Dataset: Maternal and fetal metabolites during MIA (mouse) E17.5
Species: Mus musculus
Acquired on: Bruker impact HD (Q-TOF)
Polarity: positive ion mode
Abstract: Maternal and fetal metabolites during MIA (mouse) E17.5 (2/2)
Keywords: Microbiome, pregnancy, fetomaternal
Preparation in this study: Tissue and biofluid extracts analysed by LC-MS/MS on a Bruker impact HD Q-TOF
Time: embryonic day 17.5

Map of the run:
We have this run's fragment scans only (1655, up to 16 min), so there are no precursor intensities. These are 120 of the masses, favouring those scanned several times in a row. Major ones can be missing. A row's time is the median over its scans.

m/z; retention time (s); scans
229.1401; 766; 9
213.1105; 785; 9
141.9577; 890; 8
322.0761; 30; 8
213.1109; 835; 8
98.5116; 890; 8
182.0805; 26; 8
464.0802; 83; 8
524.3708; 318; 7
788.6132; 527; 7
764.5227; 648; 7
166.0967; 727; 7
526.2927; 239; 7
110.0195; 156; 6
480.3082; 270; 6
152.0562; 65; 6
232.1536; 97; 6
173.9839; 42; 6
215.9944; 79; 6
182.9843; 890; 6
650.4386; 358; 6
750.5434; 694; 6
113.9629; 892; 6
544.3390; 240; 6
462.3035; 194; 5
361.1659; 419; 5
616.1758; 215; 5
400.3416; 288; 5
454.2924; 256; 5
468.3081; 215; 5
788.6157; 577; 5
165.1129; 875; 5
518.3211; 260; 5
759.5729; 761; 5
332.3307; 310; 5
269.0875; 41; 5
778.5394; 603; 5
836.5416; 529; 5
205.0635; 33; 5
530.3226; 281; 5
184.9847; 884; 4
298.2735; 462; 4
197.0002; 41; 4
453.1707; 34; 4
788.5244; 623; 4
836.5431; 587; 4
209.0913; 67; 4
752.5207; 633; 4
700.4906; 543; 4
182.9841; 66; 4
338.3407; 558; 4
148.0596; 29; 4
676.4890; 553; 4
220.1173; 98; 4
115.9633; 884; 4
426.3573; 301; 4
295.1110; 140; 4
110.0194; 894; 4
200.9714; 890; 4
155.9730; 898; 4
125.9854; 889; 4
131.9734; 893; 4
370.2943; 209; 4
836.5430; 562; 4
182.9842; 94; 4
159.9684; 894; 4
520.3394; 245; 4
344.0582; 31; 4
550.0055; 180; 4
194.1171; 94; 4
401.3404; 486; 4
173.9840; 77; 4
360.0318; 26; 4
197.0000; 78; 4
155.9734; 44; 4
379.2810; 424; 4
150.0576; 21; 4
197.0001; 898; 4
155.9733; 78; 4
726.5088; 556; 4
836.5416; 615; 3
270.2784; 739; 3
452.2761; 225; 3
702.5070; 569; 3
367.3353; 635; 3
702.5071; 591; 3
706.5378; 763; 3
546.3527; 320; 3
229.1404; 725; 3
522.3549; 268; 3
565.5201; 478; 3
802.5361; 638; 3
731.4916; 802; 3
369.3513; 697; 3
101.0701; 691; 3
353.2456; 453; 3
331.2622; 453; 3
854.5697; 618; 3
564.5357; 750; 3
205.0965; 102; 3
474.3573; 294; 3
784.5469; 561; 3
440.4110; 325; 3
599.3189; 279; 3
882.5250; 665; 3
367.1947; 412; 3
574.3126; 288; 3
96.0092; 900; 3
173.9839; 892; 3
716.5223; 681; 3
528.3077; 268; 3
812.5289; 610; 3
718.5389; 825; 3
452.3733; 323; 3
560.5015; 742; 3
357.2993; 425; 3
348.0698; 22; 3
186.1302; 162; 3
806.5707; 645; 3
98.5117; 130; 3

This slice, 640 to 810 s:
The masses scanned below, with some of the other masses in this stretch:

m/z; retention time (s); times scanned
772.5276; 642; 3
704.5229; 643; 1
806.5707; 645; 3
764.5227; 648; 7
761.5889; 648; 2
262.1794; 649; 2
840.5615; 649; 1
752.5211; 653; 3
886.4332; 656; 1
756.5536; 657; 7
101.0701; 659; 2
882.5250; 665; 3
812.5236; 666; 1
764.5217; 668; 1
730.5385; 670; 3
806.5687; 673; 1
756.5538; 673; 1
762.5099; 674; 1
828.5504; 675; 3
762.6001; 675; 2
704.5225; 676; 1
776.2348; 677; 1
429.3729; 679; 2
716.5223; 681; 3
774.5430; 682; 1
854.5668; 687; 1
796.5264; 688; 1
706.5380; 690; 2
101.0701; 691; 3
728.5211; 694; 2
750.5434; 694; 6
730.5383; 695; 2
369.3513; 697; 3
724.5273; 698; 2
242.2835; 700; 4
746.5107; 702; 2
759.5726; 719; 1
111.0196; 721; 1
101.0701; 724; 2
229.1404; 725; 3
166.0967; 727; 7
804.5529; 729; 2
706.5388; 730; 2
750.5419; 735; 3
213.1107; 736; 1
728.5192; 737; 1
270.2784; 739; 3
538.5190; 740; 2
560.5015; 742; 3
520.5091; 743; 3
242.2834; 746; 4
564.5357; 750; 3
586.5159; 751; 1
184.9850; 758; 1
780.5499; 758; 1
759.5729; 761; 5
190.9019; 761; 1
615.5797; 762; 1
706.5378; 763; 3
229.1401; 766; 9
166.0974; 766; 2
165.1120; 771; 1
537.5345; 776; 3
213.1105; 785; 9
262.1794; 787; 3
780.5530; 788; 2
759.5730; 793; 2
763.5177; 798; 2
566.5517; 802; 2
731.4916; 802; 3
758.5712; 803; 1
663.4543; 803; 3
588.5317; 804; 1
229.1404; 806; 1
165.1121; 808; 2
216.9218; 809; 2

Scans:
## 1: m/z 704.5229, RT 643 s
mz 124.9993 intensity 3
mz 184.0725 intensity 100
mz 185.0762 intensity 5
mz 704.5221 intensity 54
PC 30:1, C38H74NO8P, [M+H]+; phosphatidylcholine by its class-specific fragments.
Peak formulas, by exact mass:
704.5221 C38H75NO8P+ precursor
184.0725 C5H15NO4P+

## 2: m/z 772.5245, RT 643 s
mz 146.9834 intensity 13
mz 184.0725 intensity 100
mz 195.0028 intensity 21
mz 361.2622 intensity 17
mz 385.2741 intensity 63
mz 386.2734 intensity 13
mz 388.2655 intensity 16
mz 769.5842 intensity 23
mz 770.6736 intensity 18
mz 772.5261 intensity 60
Ion formula C45H75NO7P+; adduct and structure open. Confidence 0.93. Class: Glycerophospholipids. A better scan would help confirm this.
Peak formulas, by exact mass:
772.5261 C45H75NO7P+ precursor
385.2741 C25H37O3+
184.0725 C5H15NO4P+
146.9834 C4H4O4P+

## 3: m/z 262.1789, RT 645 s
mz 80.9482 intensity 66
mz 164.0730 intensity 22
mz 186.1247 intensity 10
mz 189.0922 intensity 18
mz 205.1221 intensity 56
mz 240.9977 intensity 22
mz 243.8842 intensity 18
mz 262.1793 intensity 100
Ion formula probably C16H24NO2+. A better scan would help confirm this.

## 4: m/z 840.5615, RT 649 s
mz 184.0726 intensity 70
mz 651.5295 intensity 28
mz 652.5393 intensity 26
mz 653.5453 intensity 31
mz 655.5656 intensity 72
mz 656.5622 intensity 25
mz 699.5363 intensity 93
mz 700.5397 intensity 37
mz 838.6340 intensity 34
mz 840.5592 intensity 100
No formula scored well. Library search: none.

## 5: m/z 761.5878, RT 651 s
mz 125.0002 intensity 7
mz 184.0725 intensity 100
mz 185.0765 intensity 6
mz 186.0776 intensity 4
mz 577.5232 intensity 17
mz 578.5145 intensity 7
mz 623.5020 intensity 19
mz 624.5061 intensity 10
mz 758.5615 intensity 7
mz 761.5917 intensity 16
A weak lead: PC 34:1, C42H82NO8P, [M+H]+. What was isolated is the M+1 isotope of that ion. Confidence 0.67.

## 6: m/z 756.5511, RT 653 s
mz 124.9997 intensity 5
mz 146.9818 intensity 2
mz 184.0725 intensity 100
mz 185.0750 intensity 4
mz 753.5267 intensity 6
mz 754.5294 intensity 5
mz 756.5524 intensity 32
C42H79NO8P+; most likely C42H78NO8P as [M+H]+. No structure assigned. Confidence 0.97. Class: Glycerophospholipids.
Peak formulas, by exact mass:
756.5524 C42H79NO8P+ precursor
184.0725 C5H15NO4P+
124.9997 C2H6O4P+

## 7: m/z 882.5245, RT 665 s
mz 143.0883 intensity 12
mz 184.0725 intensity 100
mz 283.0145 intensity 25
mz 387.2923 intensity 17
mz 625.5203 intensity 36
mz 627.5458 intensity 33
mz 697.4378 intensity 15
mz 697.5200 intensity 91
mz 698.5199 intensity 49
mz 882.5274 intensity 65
Lipid: PS 44:11 (C50H76NO10P, [M+H]+).
Peak formulas, by exact mass:
882.5274 C50H77NO10P+ precursor
627.5458 C45H71O+
625.5203 C44H67NO+•
387.2923 C28H37N+•
283.0145 C15H8O4P+

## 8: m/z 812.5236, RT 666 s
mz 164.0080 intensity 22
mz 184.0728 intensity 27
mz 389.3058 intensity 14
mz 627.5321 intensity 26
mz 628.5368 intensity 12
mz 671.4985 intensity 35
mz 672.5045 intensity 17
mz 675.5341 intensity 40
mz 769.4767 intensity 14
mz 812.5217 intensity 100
Precursor ion composition C47H75NO8P+; no structure assigned.
Peak formulas, by exact mass:
812.5217 C47H75NO8P+ precursor
769.4767 C45H70O8P+ (C2H5N lost)
675.5341 C45H71O4+
627.5321 C41H71O4+
184.0728 C5H15NO4P+

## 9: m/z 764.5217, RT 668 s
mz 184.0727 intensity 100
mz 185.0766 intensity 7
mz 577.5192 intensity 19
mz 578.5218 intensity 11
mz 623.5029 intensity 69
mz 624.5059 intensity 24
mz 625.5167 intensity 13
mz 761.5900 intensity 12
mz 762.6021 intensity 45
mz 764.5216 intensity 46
Ion formula C43H75NO8P+; adduct and structure open. Confidence 0.99. Class: Glycerophospholipids.
Peak formulas, by exact mass:
764.5216 C43H75NO8P+ precursor
625.5167 C41H69O4+
623.5029 C41H67O4+
184.0727 C5H15NO4P+

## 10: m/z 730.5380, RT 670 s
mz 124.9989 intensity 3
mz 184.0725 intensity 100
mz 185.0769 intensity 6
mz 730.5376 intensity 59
PC 32:2, C40H76NO8P, [M+H]+; phosphatidylcholine by its class-specific fragments. Sum composition; the individual chains are not resolved.
Peak formulas, by exact mass:
730.5376 C40H77NO8P+ precursor
184.0725 C5H15NO4P+

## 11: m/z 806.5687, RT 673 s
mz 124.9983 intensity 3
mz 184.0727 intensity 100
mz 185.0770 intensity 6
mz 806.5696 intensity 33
Probably PC 38:6, C46H80NO8P, as [M+H]+. Confidence 0.89.
Peak formulas, by exact mass:
806.5696 C46H81NO8P+ precursor
184.0727 C5H15NO4P+

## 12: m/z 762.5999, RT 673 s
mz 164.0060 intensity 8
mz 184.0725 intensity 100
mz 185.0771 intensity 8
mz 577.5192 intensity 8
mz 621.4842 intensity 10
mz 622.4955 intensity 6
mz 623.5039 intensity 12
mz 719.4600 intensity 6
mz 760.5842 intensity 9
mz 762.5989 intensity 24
phosphatidylcholine; PC 34:0; C42H84NO8P; [M+H]+.
Peak formulas, by exact mass:
762.5989 C42H85NO8P+ precursor
621.4842 C34H70O7P+
184.0725 C5H15NO4P+

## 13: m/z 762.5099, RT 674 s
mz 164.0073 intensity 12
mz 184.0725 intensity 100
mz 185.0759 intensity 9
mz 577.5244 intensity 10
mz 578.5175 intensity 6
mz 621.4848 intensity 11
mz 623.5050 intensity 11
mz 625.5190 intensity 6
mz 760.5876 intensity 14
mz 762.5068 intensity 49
Ion formula C43H73NO8P+; adduct and structure open. Confidence 0.98.
Peak formulas, by exact mass:
762.5068 C43H73NO8P+ precursor
625.5190 C41H69O4+
621.4848 C41H65O4+
184.0725 C5H15NO4P+

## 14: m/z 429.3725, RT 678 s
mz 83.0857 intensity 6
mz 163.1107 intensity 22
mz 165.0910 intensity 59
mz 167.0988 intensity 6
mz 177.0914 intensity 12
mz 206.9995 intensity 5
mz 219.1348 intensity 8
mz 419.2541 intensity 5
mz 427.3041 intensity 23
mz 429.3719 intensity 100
Ion formula C29H49O2+; adduct and structure open. Confidence 0.93.
Peak formulas, by exact mass:
429.3719 C29H49O2+ precursor
177.0914 C11H13O2+
165.0910 C10H13O2+
163.1107 C11H15O+
83.0857 C6H11+

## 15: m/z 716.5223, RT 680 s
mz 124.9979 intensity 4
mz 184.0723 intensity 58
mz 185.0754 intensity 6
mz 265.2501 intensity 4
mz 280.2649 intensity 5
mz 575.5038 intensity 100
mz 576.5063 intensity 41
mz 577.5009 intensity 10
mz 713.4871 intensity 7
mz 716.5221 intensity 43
Ion formula C39H75NO8P+; adduct and structure open. Confidence 1.00.
Peak formulas, by exact mass:
716.5221 C39H75NO8P+ precursor
575.5038 C37H67O4+
184.0723 C5H15NO4P+

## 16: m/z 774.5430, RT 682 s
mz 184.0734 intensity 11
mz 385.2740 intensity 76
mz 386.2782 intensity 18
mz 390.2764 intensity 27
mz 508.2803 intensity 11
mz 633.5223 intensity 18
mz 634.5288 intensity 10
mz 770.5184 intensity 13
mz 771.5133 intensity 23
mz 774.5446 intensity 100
Ion formula C45H77NO7P+; adduct and structure open. Confidence 0.97.
Peak formulas, by exact mass:
774.5446 C45H77NO7P+ precursor
634.5288 C39H73NO3P+
633.5223 C43H69O3+
508.2803 C27H43NO6P+
385.2740 C25H37O3+
184.0734 C5H15NO4P+

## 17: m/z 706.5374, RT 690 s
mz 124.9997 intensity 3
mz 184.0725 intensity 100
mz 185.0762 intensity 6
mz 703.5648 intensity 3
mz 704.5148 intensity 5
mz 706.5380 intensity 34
PC 30:0, C38H76NO8P, [M+H]+; phosphatidylcholine by its class-specific fragments.
Peak formulas, by exact mass:
706.5380 C38H77NO8P+ precursor
184.0725 C5H15NO4P+

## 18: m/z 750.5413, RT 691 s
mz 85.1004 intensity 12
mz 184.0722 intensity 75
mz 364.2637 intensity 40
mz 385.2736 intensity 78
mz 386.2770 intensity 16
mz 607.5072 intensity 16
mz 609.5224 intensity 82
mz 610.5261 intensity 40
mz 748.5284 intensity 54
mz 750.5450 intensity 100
Ion formula C43H77NO7P+; adduct and structure open. Confidence 0.93. Class: Glycerophospholipids.
Peak formulas, by exact mass:
750.5450 C43H77NO7P+ precursor
609.5224 C41H69O3+
607.5072 C41H67O3+
385.2736 C25H37O3+
364.2637 C25H34NO+
184.0722 C5H15NO4P+
85.1004 C6H13+

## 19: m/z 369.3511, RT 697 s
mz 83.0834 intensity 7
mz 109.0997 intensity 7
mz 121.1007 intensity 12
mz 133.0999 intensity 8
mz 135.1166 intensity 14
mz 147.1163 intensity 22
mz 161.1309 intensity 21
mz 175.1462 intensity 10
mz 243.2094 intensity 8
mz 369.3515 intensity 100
Ion formula C27H45+; adduct and structure open. Confidence 1.00. Class: Steroids and steroid derivatives.
Peak formulas, by exact mass:
369.3515 C27H45+ precursor
243.2094 C18H27+
161.1309 C12H17+
147.1163 C11H15+
135.1166 C10H15+
133.0999 C10H13+
121.1007 C9H13+

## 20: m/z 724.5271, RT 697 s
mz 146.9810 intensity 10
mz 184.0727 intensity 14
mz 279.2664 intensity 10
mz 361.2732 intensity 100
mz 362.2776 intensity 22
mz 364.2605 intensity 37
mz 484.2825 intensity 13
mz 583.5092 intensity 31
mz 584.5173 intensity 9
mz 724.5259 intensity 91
Ion formula C41H75NO7P+; adduct and structure open. Confidence 1.00. Class: Glycerophospholipids.
Peak formulas, by exact mass:
724.5259 C41H75NO7P+ precursor
584.5173 C35H71NO3P+
583.5092 C39H67O3+
484.2825 C25H43NO6P+
361.2732 C23H37O3+
279.2664 C19H35O+
184.0727 C5H15NO4P+

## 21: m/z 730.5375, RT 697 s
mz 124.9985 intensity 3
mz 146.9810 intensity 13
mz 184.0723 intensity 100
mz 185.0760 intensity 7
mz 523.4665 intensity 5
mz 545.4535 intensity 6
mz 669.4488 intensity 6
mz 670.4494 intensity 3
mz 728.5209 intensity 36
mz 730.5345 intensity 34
C40H77NO8P+; most likely C40H76NO8P as [M+H]+. No structure assigned. A better scan would help confirm this. Confidence 0.90.
Peak formulas, by exact mass:
730.5345 C40H77NO8P+ precursor
545.4535 C35H61O4+
184.0723 C5H15NO4P+

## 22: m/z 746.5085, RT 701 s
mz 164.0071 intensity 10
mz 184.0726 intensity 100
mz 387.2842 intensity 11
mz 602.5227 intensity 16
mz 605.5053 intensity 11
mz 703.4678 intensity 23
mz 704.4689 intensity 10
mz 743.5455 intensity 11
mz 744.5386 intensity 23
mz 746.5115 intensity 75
Formula only (level 4): ion C43H73NO7P+; adduct uncertain.
Peak formulas, by exact mass:
746.5115 C43H73NO7P+ precursor
703.4678 C41H68O7P+ (C2H5N lost)
605.5053 C38H70O3P+
602.5227 C39H70O4+•
184.0726 C5H15NO4P+

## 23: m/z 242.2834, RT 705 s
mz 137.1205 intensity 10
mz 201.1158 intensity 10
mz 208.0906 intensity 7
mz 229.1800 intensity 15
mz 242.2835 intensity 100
Ion formula probably C16H36N+.

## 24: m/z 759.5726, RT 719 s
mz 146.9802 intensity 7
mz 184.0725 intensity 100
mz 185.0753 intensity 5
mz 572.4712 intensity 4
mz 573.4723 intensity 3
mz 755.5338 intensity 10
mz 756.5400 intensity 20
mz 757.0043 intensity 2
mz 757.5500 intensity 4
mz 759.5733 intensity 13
A weak lead: PC 34:2, C42H80NO8P, [M+H]+. What was isolated is the M+1 isotope of that ion. Confidence 0.68.

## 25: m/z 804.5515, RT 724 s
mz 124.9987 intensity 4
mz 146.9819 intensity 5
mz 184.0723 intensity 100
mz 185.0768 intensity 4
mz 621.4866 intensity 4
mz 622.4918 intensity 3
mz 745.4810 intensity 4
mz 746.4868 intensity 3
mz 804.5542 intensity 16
[M+H]+ of PC 38:7, C46H78NO8P. Confidence 0.94.
Peak formulas, by exact mass:
804.5542 C46H79NO8P+ precursor
745.4810 C43H70O8P+ (C3H9N lost)
184.0723 C5H15NO4P+

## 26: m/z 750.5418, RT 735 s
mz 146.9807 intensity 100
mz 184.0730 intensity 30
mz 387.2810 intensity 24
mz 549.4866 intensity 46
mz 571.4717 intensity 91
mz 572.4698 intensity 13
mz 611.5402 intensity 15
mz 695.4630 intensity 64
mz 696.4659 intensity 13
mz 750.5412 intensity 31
Ion formula C43H77NO7P+; adduct and structure open. A better scan would help confirm this. Confidence 0.94.
Peak formulas, by exact mass:
750.5412 C43H77NO7P+ precursor
611.5402 C41H71O3+
571.4717 C37H63O4+
549.4866 C35H65O4+
184.0730 C5H15NO4P+

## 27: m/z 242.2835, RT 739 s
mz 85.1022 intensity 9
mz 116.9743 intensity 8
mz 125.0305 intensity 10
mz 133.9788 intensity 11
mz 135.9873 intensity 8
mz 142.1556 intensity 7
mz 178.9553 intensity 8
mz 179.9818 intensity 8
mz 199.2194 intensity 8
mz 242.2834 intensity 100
Ion formula probably C16H36N+.

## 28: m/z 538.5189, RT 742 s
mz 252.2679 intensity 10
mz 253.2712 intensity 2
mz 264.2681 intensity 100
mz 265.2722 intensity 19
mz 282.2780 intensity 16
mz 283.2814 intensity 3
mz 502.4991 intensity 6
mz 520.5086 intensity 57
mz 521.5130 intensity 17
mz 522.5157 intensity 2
Fragments are those of a ceramide. Mass fits Cer 18:1;O2/16:0, C34H67NO3, as [M+H]+.
Peak formulas, by exact mass:
520.5086 C34H66NO2+ (H2O lost)
282.2780 C18H36NO+
264.2681 C18H34N+
252.2679 C17H34N+

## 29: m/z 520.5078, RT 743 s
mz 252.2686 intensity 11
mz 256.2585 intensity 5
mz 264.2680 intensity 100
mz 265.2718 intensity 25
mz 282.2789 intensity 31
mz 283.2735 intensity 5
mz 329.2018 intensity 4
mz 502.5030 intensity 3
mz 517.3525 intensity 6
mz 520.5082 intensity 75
Appears at about the same time as scan 28, and together they fit one molecule, C34H67NO3, as [M+H]+ there and [M+H-H2O]+ here. That would make the ion C34H66NO2+.
Peak formulas, by exact mass:
520.5082 C34H66NO2+ precursor
282.2789 C18H36NO+
264.2680 C18H34N+
252.2686 C17H34N+

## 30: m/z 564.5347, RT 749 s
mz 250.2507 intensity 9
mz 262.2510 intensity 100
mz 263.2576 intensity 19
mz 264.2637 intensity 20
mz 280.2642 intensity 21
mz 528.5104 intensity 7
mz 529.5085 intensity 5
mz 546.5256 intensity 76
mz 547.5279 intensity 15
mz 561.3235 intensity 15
Ion formula probably C36H70NO3+. This ion alone may not settle the call.

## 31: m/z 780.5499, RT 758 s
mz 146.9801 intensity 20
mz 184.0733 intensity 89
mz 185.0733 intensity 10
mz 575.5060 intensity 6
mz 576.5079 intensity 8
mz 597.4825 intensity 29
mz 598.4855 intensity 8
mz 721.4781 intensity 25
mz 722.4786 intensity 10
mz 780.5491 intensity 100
Ion formula probably C42H80NNaO8P+. Confidence 0.62. Class: Glycerophospholipids.
Peak formulas, by exact mass:
780.5491 C42H80NNaO8P+ precursor
721.4781 C39H71NaO8P+ (C3H9N lost)

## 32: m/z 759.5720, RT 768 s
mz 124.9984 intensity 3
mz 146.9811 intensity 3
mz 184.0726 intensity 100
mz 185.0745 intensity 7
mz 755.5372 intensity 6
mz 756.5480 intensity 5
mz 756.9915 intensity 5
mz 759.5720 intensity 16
A weak lead: PC 34:2, C42H80NO8P, [M+H]+. What was isolated is the M+1 isotope of that ion. Confidence 0.50.

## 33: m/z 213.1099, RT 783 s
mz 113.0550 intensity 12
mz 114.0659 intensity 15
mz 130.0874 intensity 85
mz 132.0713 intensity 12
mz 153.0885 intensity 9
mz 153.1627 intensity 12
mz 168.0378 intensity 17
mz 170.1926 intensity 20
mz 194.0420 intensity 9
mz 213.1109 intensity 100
Mass differences fit C2H4O2 to 153.0885. Small ions: 114.0659 C4H8N3O+. No formula scored well. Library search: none.

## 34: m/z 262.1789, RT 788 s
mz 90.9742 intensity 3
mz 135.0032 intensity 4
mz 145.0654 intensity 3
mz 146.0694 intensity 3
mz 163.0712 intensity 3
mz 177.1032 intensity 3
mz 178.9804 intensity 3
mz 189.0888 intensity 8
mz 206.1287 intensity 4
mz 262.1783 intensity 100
Ion formula probably C16H24NO2+. A better scan would help confirm this.

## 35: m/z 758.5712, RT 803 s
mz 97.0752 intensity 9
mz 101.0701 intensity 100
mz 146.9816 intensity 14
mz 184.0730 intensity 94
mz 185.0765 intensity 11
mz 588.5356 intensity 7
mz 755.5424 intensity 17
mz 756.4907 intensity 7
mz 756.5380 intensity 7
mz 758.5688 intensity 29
Ion formula probably C42H81NO8P+.

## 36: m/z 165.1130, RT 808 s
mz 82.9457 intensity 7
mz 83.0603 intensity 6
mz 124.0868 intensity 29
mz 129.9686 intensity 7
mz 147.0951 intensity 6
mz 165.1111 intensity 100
Small ions: 83.0603 C4H7N2+. Candidate ion formulas, none certain: C8H13N4+ 0.16. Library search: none.

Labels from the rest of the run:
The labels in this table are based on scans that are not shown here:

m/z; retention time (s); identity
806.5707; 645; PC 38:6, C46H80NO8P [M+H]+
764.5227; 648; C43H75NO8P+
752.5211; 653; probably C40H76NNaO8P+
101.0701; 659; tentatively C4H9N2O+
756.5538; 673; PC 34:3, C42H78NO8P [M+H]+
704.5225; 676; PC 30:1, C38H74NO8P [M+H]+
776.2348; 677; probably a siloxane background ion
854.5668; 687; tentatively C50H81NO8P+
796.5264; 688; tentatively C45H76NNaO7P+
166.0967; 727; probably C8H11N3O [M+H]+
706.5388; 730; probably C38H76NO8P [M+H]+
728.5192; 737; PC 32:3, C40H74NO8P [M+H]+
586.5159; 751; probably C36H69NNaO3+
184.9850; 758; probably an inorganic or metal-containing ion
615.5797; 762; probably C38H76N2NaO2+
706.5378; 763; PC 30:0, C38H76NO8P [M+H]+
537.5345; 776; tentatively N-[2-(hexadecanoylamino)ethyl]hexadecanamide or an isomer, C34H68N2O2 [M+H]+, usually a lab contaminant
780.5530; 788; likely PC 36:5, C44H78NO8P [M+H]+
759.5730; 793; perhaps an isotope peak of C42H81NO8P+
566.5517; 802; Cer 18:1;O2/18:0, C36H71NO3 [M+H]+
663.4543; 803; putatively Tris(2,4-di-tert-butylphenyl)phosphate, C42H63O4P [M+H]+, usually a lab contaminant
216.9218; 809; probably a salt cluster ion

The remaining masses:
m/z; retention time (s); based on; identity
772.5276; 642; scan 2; probably C45H75NO7P+
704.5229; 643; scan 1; PC 30:1, C38H74NO8P [M+H]+
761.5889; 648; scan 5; perhaps an isotope peak of C42H83NO8P+
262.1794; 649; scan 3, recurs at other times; tentatively C16H24NO2+ (perhaps background, or a peak's tail)
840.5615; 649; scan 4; not assigned
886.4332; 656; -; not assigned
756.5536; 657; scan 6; probably C42H78NO8P [M+H]+
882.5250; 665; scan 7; PS 44:11, C50H76NO10P [M+H]+
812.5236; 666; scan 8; C47H75NO8P+
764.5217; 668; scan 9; C43H75NO8P+
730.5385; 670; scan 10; PC 32:2, C40H76NO8P [M+H]+
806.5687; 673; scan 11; likely PC 38:6, C46H80NO8P [M+H]+
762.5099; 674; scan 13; C43H73NO8P+
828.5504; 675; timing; probably [M+Na]+ of the molecule that gives 806.5687 (likely PC 38:6)
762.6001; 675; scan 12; PC 34:0, C42H84NO8P [M+H]+
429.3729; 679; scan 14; C29H49O2+
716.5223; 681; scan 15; C39H75NO8P+
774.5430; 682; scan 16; C45H77NO7P+
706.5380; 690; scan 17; PC 30:0, C38H76NO8P [M+H]+
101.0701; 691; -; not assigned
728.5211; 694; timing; probably [M+Na]+ of the molecule that gives 706.5380 (PC 30:0)
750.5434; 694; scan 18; C43H77NO7P+
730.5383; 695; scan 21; probably C40H76NO8P [M+H]+
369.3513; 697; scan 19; C27H45+
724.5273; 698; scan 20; C41H75NO7P+
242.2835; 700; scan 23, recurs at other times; tentatively C16H36N+ (perhaps background, or a peak's tail)
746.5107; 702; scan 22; C43H73NO7P+
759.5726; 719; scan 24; perhaps an isotope peak of C42H81NO8P+
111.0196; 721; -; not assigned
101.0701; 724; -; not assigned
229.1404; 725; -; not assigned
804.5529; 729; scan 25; PC 38:7, C46H78NO8P [M+H]+
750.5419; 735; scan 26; probably C43H77NO7P+
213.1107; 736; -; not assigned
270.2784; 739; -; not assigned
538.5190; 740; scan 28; Cer 18:1;O2/16:0, C34H67NO3 [M+H]+
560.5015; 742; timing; probably [M+Na]+ of the molecule that gives 538.5190 (Cer 18:1;O2/16:0)
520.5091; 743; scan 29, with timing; probably [M+H-H2O]+ of the molecule that gives 538.5190 (Cer 18:1;O2/16:0)
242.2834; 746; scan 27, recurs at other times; tentatively C16H36N+ (perhaps background, or a peak's tail)
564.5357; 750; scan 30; tentatively C36H70NO3+
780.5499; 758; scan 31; tentatively C42H80NNaO8P+
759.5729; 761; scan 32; perhaps an isotope peak of C42H81NO8P+
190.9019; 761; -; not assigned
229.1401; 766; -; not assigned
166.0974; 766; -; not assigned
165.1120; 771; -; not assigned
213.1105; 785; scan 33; not assigned
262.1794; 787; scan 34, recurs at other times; tentatively C16H24NO2+ (perhaps background, or a peak's tail)
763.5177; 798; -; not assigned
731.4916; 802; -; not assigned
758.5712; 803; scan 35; tentatively C42H81NO8P+
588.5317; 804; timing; probably [M+Na]+ of the molecule that gives 566.5517 (Cer 18:1;O2/18:0)
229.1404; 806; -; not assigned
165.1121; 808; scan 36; not assigned

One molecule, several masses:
- At 673 s, 2 masses probably come from one molecule, likely PC 38:6 (C46H80NO8P): 806.5687 [M+H]+ and 828.5504 [M+Na]+.
- At 690 s, 2 masses probably come from one molecule, PC 30:0 (C38H76NO8P): 706.5380 [M+H]+ and 728.5211 [M+Na]+.
- At 740 s, 3 masses probably come from one molecule, Cer 18:1;O2/16:0 (C34H67NO3): 538.5190 [M+H]+, 560.5015 [M+Na]+ and 520.5091 [M+H-H2O]+.
- At 802 s, 2 masses probably come from one molecule, Cer 18:1;O2/18:0 (C36H71NO3): 566.5517 [M+H]+ and 588.5317 [M+Na]+.